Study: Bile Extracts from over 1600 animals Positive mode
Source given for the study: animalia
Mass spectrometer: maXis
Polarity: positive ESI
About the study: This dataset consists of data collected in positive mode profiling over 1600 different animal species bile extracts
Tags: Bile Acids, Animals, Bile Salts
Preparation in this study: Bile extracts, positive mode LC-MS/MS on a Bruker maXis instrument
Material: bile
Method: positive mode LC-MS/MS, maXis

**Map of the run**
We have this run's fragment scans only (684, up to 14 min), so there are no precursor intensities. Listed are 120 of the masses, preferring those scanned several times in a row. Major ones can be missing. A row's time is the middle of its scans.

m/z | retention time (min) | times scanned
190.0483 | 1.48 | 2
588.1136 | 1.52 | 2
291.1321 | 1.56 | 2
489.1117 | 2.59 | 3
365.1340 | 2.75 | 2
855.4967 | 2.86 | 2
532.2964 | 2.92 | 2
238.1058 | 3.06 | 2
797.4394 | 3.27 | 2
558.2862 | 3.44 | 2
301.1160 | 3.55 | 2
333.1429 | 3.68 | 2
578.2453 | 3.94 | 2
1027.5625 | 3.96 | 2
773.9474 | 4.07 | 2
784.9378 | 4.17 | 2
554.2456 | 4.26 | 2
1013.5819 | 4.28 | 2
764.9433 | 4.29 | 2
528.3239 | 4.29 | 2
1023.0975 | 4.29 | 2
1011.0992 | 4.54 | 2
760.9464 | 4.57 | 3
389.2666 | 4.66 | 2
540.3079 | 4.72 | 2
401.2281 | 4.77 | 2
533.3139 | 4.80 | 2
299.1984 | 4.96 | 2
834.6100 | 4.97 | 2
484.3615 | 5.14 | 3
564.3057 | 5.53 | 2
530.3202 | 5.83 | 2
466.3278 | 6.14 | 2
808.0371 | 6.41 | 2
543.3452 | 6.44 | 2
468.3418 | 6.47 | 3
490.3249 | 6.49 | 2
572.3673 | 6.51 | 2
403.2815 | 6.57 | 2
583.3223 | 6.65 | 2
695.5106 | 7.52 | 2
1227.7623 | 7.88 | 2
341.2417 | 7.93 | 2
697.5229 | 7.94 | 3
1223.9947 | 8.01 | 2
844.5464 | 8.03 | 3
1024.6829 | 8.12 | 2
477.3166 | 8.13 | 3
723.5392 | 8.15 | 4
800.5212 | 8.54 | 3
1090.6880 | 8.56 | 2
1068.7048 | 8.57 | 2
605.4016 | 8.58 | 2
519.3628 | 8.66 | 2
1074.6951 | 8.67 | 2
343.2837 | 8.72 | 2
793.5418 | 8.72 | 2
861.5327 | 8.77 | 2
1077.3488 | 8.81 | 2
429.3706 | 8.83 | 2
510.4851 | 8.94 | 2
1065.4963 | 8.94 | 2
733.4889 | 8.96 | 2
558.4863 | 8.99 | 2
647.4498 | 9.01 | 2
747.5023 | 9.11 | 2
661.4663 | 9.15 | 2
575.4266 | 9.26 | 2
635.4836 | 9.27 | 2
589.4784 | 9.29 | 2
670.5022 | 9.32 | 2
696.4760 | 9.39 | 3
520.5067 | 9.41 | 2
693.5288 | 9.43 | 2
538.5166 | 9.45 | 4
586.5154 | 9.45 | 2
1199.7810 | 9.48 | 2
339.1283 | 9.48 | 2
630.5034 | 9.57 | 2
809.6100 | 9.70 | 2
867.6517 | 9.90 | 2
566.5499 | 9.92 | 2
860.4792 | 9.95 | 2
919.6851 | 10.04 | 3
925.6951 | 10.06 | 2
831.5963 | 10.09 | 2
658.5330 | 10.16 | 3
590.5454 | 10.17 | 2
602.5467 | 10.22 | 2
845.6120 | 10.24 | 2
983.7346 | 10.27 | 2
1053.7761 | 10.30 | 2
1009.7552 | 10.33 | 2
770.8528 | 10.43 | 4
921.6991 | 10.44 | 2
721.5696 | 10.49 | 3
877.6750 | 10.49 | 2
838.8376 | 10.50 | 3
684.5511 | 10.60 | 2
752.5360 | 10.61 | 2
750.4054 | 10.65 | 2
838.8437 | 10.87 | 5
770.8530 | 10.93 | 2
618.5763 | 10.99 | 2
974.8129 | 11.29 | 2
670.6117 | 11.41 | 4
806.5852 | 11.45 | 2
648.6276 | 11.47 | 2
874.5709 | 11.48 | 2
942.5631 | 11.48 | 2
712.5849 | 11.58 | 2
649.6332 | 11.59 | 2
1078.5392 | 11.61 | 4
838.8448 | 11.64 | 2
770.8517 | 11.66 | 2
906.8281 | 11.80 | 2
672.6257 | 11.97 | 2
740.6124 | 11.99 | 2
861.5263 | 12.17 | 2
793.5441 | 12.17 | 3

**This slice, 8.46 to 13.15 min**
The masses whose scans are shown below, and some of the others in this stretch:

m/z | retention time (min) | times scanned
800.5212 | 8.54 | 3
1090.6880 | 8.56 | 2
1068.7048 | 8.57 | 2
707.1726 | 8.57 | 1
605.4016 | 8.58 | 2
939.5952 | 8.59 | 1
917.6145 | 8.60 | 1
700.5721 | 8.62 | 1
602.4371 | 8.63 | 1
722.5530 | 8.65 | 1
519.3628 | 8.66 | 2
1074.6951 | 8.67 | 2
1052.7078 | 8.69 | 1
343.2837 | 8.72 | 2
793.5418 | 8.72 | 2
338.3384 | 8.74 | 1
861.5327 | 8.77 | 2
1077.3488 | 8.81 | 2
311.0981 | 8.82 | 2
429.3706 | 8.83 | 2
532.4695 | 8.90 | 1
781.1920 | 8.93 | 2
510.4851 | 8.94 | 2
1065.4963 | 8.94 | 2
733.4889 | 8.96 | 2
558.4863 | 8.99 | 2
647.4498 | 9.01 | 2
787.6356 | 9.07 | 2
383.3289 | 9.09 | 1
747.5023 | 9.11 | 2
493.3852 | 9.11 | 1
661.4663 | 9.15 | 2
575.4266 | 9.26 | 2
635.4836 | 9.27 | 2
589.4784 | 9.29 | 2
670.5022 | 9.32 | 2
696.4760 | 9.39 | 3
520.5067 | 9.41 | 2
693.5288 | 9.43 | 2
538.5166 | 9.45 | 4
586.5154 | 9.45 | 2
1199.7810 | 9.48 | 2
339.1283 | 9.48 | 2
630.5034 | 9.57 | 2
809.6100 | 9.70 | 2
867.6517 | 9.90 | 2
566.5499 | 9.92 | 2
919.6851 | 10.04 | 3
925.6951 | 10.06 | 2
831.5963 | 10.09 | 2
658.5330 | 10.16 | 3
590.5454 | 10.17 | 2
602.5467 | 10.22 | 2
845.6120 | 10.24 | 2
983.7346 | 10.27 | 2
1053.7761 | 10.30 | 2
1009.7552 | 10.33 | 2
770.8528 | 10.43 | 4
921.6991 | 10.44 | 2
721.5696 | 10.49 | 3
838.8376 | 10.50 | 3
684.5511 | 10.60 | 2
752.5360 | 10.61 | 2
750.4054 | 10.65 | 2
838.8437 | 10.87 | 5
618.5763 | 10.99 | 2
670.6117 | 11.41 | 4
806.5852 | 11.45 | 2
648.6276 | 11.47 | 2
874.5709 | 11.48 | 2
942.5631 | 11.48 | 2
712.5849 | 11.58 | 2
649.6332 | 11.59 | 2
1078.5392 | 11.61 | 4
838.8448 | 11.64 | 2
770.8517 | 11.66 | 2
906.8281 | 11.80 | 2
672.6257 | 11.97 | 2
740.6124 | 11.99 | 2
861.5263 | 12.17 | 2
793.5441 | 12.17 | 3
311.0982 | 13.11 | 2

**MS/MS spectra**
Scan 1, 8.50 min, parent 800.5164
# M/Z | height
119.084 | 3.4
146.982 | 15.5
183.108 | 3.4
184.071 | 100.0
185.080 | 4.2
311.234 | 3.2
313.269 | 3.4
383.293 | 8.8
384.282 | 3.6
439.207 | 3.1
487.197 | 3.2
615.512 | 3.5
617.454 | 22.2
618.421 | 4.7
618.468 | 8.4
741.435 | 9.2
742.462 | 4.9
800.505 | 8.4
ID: Likely the lipid PC 38:9 (C46H74NO8P, [M+H]+). This scan alone may not settle the call. (p = 0.83).
Peaks:
- 146.982 C4H4O4P+
- 184.071 C5H15NO4P+
- 185.080 C9H13O4+
- 741.435 C43H66O8P+

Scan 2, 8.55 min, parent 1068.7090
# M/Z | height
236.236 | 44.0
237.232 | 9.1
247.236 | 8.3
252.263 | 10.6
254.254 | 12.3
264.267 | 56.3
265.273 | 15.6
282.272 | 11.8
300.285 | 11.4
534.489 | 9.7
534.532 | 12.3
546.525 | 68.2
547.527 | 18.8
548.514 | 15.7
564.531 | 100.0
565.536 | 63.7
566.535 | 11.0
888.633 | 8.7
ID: Tentative composition C54H102NO19+. This scan alone may not settle the call. Some main peaks are unassigned, so the spectrum may be mixed.

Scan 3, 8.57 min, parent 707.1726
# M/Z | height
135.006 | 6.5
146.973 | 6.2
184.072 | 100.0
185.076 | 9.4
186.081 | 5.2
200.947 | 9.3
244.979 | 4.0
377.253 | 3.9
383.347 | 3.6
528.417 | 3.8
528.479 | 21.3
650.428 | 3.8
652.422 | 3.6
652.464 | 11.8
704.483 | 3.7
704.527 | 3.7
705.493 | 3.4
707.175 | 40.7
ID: Likely siloxane background ion. This scan alone may not settle the call. (p = 0.87)

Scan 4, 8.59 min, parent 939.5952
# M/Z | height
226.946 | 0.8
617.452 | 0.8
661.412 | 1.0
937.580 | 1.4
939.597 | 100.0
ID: Tentative composition C51H88O13P+. This scan alone may not settle the call.

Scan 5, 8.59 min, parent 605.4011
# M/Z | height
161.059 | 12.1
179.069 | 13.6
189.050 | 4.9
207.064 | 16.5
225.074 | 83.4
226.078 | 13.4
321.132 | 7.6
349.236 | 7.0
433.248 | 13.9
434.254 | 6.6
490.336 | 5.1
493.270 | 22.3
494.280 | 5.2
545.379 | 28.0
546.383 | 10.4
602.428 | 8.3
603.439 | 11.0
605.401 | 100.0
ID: Tentative composition C33H58NaO8+. (p = 0.67).
Peaks:
- 161.059 C10H9O2+
- 179.069 C10H11O3+
- 189.050 C9H10NaO3+
- 207.064 C11H11O4+
- 225.074 C11H13O5+
- 321.132 C17H21O6+
- 433.248 C23H38NaO6+
- 493.270 C25H42NaO8+
- 605.401 C33H58NaO8+ precursor

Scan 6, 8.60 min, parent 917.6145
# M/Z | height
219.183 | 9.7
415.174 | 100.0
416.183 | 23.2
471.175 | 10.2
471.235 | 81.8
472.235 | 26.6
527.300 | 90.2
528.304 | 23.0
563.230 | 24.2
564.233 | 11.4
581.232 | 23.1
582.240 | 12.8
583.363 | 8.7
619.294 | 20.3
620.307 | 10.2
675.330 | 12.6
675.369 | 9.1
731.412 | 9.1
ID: Tentative composition C56H85O10+. (p = 0.55).
Peaks:
- 415.174 C23H27O7+
- 471.235 C27H35O7+
- 527.300 C31H43O7+
- 581.232 C32H37O10+
- 583.363 C35H51O7+
- 731.412 C44H59O9+
Chance of each structure for C56H84O10 [M+H]+:
- CC(C)(C)c1cc(CCC(=O)OCC(CO)(COC(=O)CCc2cc(C(C)(C)C)c(O)c(C(C)(C)C)c2)COC(=O)CCc2cc(C(C)(C)C)c(O)c(C(C)(C)C)c2)cc(C(C)(C)C)c1O (47%)
- other (53%)

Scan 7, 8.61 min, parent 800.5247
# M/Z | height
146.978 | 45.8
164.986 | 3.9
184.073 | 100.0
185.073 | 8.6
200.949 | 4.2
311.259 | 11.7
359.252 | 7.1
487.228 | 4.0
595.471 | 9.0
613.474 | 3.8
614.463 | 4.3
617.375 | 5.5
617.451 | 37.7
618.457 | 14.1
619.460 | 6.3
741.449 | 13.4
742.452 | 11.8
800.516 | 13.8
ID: Ion formula C44H76NNaO8P+; adduct and structure open. (p = 0.98) Likely class: Glycerophospholipids.

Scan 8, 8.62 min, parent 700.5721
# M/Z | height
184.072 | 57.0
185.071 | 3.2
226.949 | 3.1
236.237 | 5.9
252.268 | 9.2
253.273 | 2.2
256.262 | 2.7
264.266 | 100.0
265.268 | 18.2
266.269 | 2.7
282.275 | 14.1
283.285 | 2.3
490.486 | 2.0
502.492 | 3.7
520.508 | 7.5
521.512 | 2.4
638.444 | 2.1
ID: Level 3: HexCer 18:1;O2/16:0 | C40H77NO8 | [M+H]+. Double-bond positions are not determined.
Peaks:
- 236.237 C16H30N+
- 252.268 C17H34N+
- 264.266 C18H34N+
- 282.275 C18H36NO+
- 520.508 C34H66NO2+

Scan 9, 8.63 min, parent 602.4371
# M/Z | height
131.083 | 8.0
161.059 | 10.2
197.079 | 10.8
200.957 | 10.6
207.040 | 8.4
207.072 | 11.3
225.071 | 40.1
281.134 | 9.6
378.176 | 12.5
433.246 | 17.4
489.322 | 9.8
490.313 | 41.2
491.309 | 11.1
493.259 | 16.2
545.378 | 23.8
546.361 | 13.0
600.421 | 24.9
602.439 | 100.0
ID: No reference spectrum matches. Formula candidates: C36H60NO6+ 0.26.

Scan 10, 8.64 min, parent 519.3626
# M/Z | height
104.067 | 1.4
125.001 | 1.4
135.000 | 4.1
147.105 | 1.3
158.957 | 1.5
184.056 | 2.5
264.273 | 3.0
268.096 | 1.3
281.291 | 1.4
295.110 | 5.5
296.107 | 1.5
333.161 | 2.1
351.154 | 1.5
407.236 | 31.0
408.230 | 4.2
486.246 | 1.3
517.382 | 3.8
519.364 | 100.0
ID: Likely formula C29H52O6 ([M+Na]+, ion C29H52NaO6+). This scan alone may not settle the call. (p = 0.76).
Peaks:
- 295.110 C13H20NaO6+
- 333.161 C17H26NaO5+
- 407.236 C21H36NaO6+
- 519.364 C29H52NaO6+ precursor

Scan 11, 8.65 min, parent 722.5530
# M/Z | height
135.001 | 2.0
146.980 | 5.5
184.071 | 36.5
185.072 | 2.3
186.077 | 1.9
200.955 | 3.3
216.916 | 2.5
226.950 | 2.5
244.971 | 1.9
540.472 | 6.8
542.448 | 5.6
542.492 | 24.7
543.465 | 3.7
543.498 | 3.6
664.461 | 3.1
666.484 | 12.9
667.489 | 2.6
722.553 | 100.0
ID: Appears at about the same time as scan 8, and the two masses fit one molecule, C40H77NO8, as [M+H]+ there and [M+Na]+ here. Without that clue: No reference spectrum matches. No confident formula. Mass differences fit C4H8 to 666.484, C6H12O6 to 542.492.

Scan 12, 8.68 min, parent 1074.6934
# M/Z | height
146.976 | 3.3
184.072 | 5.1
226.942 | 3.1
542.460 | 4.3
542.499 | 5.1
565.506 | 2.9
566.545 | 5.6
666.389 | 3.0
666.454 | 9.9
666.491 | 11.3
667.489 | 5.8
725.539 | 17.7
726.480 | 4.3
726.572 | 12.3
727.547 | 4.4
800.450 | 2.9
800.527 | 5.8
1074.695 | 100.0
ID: [M+Na]+ of C54H101NO18; a weak lead is CCCCCCCCCCCCCCCCCCCCCC=CC(O)C(COC1OC(CO)C(OC2OC(CO)C(OC3OC(CO)C(O)C(O)C3O)C(O)C2O)C(O)C1O)NC(=O)CCCCCCCCC or something close to it. (p = 0.52). Likely class: Sphingolipids. This ion alone may not settle the call.
Peaks:
- 667.489 C35H71O11+
- 800.527 C39H78NO15+

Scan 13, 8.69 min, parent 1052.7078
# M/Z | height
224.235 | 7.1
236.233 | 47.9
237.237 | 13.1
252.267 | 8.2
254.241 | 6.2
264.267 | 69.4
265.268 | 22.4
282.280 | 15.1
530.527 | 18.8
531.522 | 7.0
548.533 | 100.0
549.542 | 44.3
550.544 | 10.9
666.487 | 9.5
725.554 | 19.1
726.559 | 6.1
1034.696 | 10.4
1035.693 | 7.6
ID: Comes out with scan 12, and together they fit one molecule, C54H101NO18, as [M+Na]+ there and [M+H]+ here. So this ion is probably C54H102NO18+.

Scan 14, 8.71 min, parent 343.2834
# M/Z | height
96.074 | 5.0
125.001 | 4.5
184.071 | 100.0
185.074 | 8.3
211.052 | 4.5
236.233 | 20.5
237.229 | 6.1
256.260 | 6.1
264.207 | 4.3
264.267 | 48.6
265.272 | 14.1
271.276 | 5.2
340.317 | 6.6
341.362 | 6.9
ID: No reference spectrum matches. Formula candidates: C21H35N4+ 0.10.

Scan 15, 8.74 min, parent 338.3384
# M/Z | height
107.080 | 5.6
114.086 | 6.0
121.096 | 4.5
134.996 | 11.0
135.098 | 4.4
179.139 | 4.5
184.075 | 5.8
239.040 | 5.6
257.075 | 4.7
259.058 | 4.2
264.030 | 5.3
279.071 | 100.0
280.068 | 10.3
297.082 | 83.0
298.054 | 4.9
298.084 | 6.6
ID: Tentative composition C22H44NO+. This scan alone may not settle the call. Some main peaks are unassigned, so the spectrum may be mixed.

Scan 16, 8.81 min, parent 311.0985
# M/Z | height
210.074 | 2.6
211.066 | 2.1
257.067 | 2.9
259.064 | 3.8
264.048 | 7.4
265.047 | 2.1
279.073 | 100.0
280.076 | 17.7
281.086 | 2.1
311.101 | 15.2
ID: Tentatively COC(=O)c1cccnc1Nc1cccc(C(F)(F)F)c1C (C15H13F3N2O2, [M+H]+). (p = 0.70).
Peaks:
- 279.073 C14H10F3N2O+
- 311.101 C15H14F3N2O2+ precursor
Chance of each structure for C15H13F3N2O2 [M+H]+:
- COC(=O)c1cccnc1Nc1cccc(C(F)(F)F)c1C (70%)
- other (30%)

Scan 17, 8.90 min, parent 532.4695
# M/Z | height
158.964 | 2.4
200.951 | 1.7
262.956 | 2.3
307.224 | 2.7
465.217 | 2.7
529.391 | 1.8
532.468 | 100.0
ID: Tentative composition C34H62NO3+. This scan alone may not settle the call.

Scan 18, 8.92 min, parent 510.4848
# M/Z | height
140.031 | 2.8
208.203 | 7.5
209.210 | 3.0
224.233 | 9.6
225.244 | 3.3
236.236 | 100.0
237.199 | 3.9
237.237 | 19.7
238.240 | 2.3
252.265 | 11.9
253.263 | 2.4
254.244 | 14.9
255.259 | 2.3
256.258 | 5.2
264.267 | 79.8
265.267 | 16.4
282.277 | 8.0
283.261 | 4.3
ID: Cer 32:1;O2, C32H63NO3, [M+H]+; ceramide by its class-specific fragments. Only the total of carbons and double bonds is known.
Peaks:
- 208.203 C14H26N+
- 224.233 C15H30N+
- 236.236 C16H30N+
- 252.265 C17H34N+
- 254.244 C16H32NO+
- 256.258 C16H34NO+
- 264.267 C18H34N+
- 282.277 C18H36NO+
- 283.261 C18H35O2+

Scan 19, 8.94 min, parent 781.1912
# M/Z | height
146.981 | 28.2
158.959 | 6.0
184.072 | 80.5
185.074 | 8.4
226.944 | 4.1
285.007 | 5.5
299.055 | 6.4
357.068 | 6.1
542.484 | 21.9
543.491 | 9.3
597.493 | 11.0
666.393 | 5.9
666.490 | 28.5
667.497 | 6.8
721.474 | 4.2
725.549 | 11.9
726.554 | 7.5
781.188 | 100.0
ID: Likely siloxane background ion. This scan alone may not settle the call. (p = 0.90)

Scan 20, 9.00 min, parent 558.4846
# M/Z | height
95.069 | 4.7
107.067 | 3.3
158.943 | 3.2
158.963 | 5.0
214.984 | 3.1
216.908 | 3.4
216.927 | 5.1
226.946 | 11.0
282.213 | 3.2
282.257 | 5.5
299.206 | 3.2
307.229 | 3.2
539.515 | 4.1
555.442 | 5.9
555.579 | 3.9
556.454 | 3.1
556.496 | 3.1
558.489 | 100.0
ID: Tentative composition C36H64NO3+. This scan alone may not settle the call.

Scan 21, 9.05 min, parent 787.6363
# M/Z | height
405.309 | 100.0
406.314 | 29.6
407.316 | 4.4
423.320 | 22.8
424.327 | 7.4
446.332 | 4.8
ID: Ion formula C54H84NaO2+; adduct and structure open. (p = 1.00) Likely class: Steroids and steroid derivatives.

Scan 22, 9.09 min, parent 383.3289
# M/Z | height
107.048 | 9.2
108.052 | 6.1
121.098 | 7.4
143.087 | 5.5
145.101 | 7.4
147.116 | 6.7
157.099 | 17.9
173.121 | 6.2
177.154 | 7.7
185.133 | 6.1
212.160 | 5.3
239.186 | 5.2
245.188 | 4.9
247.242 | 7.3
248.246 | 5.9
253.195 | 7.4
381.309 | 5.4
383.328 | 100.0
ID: Tentative composition C27H43O+.

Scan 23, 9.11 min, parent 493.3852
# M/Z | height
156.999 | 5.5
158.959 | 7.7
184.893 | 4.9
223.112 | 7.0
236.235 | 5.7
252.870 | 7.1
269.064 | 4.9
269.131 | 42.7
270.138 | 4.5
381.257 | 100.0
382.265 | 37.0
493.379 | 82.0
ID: Likely formula C28H54O5 ([M+Na]+, ion C28H54NaO5+). (p = 0.82).
Peaks:
- 381.257 C20H38NaO5+
- 493.379 C28H54NaO5+ precursor
Chance of each structure for C28H54O5 [M+Na]+:
- 2-ethylhexyl 6-[6-(2-ethylhexoxy)-6-oxohexoxy]hexanoate, CCCCC(CC)COC(=O)CCCCCOCCCCCC(=O)OCC(CC)CCCC (21%)
- CCCCC(CC)COC(=O)CC(OCC(CC)CCCC)C(=O)OCC(CC)CCCC (in silico) (3%)
- other (76%)

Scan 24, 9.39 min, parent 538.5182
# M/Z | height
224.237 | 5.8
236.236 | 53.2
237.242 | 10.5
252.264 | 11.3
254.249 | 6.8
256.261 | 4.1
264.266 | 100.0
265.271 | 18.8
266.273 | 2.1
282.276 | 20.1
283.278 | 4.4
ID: [M+H]+ of Cer 34:1;O2, C34H67NO3 (rule-based lipid annotation). Sum composition; the individual chains are not resolved.
Peaks:
- 224.237 C15H30N+
- 236.236 C16H30N+
- 252.264 C17H34N+
- 254.249 C16H32NO+
- 256.261 C16H34NO+
- 264.266 C18H34N+
- 282.276 C18H36NO+

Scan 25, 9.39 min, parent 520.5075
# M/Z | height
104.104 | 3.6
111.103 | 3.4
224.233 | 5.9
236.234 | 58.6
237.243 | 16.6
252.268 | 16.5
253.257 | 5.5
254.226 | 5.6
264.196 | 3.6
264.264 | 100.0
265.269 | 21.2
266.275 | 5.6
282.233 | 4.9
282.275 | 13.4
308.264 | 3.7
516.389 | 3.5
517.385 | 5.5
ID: Comes out with scan 24, and together they fit one molecule, C34H67NO3, as [M+H]+ there and [M+H-H2O]+ here. [M+H-H2O]+ of Cer 34:1;O2, C34H67NO3 (rule-based lipid annotation).
Peaks:
- 236.234 C16H30N+
- 252.268 C17H34N+
- 264.264 C18H34N+
- 282.275 C18H36NO+

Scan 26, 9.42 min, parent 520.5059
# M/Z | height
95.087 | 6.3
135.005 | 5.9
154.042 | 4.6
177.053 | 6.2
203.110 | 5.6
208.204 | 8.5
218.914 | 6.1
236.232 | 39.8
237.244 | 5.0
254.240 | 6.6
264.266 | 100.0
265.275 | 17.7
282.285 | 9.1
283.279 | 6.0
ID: Appears at about the same time as scan 24, and together they fit one molecule, C34H67NO3, as [M+H]+ there and [M+H-H2O]+ here. Level 3: Cer 34:1;O2 | C34H67NO3 | [M+H-H2O]+.
Peaks:
- 208.204 C14H26N+
- 236.232 C16H30N+
- 264.266 C18H34N+

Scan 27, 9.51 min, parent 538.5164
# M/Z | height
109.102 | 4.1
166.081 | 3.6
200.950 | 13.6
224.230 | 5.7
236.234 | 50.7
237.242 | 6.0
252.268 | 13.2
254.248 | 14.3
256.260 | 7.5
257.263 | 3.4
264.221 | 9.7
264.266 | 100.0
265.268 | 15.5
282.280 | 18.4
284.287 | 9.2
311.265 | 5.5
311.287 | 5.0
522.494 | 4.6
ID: ceramide; Cer 34:1;O2; C34H67NO3; [M+H]+. Only the total of carbons and double bonds is known.
Peaks:
- 109.102 C8H13+
- 236.234 C16H30N+
- 252.268 C17H34N+
- 254.248 C16H32NO+
- 256.260 C16H34NO+
- 264.266 C18H34N+

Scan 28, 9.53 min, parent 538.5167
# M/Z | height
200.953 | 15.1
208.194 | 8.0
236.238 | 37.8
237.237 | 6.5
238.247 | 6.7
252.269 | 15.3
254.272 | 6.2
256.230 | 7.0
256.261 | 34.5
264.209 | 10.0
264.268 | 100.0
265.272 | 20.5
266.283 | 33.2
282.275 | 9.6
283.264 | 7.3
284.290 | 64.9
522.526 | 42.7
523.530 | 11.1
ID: Fragments are those of a ceramide. Mass fits Cer 34:1;O2, C34H67NO3, as [M+H]+. Sum composition; the individual chains are not resolved.
Peaks:
- 236.238 C16H30N+
- 252.269 C17H34N+
- 256.261 C16H34NO+
- 264.268 C18H34N+
- 266.283 C18H36N+
- 282.275 C18H36NO+
- 283.264 C18H35O2+
- 284.290 C18H38NO+

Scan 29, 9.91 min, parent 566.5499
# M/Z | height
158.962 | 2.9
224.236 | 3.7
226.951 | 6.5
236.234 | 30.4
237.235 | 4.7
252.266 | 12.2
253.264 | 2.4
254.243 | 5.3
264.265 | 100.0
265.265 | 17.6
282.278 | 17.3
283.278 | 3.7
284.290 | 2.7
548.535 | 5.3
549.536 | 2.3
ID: ceramide; Cer 36:1;O2; C36H71NO3; [M+H]+. Only the total of carbons and double bonds is known.
Peaks:
- 236.234 C16H30N+
- 252.266 C17H34N+
- 254.243 C16H32NO+
- 264.265 C18H34N+
- 282.278 C18H36NO+
- 548.535 C36H70NO2+

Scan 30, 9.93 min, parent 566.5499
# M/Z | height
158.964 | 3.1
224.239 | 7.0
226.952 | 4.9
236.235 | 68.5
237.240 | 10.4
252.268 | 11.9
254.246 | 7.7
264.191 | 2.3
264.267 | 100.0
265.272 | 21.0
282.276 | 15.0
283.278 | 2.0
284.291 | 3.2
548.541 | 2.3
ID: ceramide; Cer 36:1;O2; C36H71NO3; [M+H]+. Sum composition; the individual chains are not resolved.
Peaks:
- 236.235 C16H30N+
- 252.268 C17H34N+
- 254.246 C16H32NO+
- 264.267 C18H34N+
- 282.276 C18H36NO+

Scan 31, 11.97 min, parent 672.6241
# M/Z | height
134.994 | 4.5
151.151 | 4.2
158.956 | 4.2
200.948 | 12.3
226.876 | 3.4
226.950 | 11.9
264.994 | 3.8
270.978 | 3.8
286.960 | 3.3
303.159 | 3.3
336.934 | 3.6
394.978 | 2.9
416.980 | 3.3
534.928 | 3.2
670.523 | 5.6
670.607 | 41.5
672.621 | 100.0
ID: Likely inorganic or metal-containing ion. This scan alone may not settle the call. (p = 0.67)

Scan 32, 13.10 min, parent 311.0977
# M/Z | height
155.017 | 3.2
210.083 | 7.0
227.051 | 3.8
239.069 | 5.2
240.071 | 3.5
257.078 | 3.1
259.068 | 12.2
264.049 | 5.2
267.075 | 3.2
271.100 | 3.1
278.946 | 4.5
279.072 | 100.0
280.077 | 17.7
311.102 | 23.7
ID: Tentatively COC(=O)c1cccnc1Nc1cccc(C(F)(F)F)c1C (C15H13F3N2O2, [M+H]+). (p = 0.68).
Peaks:
- 279.072 C14H10F3N2O+
Chance of each structure for C15H13F3N2O2 [M+H]+:
- COC(=O)c1cccnc1Nc1cccc(C(F)(F)F)c1C (68%)
- other (32%)

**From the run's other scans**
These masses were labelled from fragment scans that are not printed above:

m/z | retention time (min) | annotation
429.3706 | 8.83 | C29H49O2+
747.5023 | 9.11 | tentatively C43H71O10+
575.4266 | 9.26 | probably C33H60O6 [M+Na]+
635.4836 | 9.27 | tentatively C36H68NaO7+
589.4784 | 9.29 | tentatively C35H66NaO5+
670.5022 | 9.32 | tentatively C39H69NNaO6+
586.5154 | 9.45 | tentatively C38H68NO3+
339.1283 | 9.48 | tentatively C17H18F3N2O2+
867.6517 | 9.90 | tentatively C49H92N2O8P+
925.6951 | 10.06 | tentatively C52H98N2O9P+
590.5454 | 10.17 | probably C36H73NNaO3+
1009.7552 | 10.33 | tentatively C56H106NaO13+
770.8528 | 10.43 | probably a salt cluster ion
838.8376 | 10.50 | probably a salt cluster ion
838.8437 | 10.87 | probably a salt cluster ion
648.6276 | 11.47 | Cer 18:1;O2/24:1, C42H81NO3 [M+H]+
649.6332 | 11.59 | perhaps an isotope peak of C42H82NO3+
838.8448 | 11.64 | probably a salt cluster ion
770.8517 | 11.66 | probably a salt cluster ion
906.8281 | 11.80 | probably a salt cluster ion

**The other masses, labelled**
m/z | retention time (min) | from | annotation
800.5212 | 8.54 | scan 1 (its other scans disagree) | likely PC 38:9, C46H74NO8P [M+H]+
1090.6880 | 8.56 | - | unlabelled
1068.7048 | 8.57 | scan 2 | tentatively C54H102NO19+ (the spectrum may be mixed)
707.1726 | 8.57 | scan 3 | probably a siloxane background ion
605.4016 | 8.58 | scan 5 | tentatively C33H58NaO8+
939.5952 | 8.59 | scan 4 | tentatively C51H88O13P+
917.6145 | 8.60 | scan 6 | tentatively C56H85O10+
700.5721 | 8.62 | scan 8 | HexCer 18:1;O2/16:0, C40H77NO8 [M+H]+
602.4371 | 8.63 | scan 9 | unlabelled
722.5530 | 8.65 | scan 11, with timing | probably [M+Na]+ of the molecule that gives 700.5721 (HexCer 18:1;O2/16:0)
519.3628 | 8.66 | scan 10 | probably C29H52O6 [M+Na]+
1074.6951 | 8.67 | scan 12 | tentatively CCCCCCCCCCCCCCCCCCCCCC=CC(O)C(COC1OC(CO)C(OC2OC(CO)C(OC3OC(CO)C(O)C(O)C3O)C(O)C2O)C(O)C1O)NC(=O)CCCCCCCCC or an isomer, C54H101NO18 [M+Na]+
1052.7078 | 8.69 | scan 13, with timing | probably [M+H]+ of the molecule that gives 1074.6951 (C54H101NO18)
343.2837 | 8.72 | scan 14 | unlabelled
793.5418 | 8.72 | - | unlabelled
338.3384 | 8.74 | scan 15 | tentatively C22H44NO+ (the spectrum may be mixed)
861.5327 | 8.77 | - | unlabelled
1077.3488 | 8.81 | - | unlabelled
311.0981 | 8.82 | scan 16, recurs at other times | tentatively COC(=O)c1cccnc1Nc1cccc(C(F)(F)F)c1C, C15H13F3N2O2 [M+H]+ (perhaps background, or a peak's tail)
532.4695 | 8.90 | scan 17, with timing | tentatively C34H62NO3+, though it may just be [M+Na]+ of the molecule that gives 510.4851 (Cer 32:1;O2)
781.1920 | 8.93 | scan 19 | probably a siloxane background ion
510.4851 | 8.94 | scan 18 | Cer 32:1;O2, C32H63NO3 [M+H]+
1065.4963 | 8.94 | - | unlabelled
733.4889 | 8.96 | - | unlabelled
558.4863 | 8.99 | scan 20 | tentatively C36H64NO3+
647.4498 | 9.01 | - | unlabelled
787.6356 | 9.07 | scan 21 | C54H84NaO2+
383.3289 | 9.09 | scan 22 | tentatively C27H43O+
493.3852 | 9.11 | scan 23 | probably C28H54O5 [M+Na]+
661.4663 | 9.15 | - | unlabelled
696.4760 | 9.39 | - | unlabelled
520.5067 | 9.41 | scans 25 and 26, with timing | probably [M+H-H2O]+ of the molecule that gives 538.5166 (Cer 34:1;O2)
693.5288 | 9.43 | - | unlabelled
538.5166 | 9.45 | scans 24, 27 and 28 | Cer 34:1;O2, C34H67NO3 [M+H]+
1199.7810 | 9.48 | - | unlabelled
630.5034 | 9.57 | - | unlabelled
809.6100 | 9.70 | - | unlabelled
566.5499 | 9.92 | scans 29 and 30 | Cer 36:1;O2, C36H71NO3 [M+H]+
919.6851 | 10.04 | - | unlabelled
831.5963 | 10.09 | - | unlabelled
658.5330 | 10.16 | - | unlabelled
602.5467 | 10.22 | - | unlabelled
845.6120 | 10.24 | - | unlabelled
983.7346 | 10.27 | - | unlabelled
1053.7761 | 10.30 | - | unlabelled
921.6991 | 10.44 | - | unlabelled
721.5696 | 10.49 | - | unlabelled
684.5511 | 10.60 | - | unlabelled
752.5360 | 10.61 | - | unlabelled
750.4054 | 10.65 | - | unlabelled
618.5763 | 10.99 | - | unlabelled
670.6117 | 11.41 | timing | probably [M+Na]+ of the molecule that gives 648.6276 (Cer 18:1;O2/24:1)
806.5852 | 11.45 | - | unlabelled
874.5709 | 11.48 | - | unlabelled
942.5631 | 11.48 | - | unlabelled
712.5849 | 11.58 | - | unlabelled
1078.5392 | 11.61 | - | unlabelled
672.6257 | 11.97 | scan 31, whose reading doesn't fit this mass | unlabelled
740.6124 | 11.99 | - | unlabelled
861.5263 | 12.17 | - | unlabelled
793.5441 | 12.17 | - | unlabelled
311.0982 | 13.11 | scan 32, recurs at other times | tentatively COC(=O)c1cccnc1Nc1cccc(C(F)(F)F)c1C, C15H13F3N2O2 [M+H]+ (perhaps background, or a peak's tail)

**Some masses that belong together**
- At 8.62 min, 2 masses probably come from one molecule, HexCer 18:1;O2/16:0 (C40H77NO8): 700.5721 [M+H]+ and 722.5530 [M+Na]+.
- At 8.67 min, 2 masses probably come from one molecule, tentatively CCCCCCCCCCCCCCCCCCCCCC=CC(O)C(COC1OC(CO)C(OC2OC(CO)C(OC3OC(CO)C(O)C(O)C3O)C(O)C2O)C(O)C1O)NC(=O)CCCCCCCCC or an isomer (C54H101NO18): 1074.6951 [M+Na]+ and 1052.7078 [M+H]+.
- At 9.45 min, 2 masses probably come from one molecule, Cer 34:1;O2 (C34H67NO3): 538.5166 [M+H]+ and 520.5067 [M+H-H2O]+.
- At 11.47 min, 2 masses probably come from one molecule, Cer 18:1;O2/24:1 (C42H81NO3): 648.6276 [M+H]+ and 670.6117 [M+Na]+.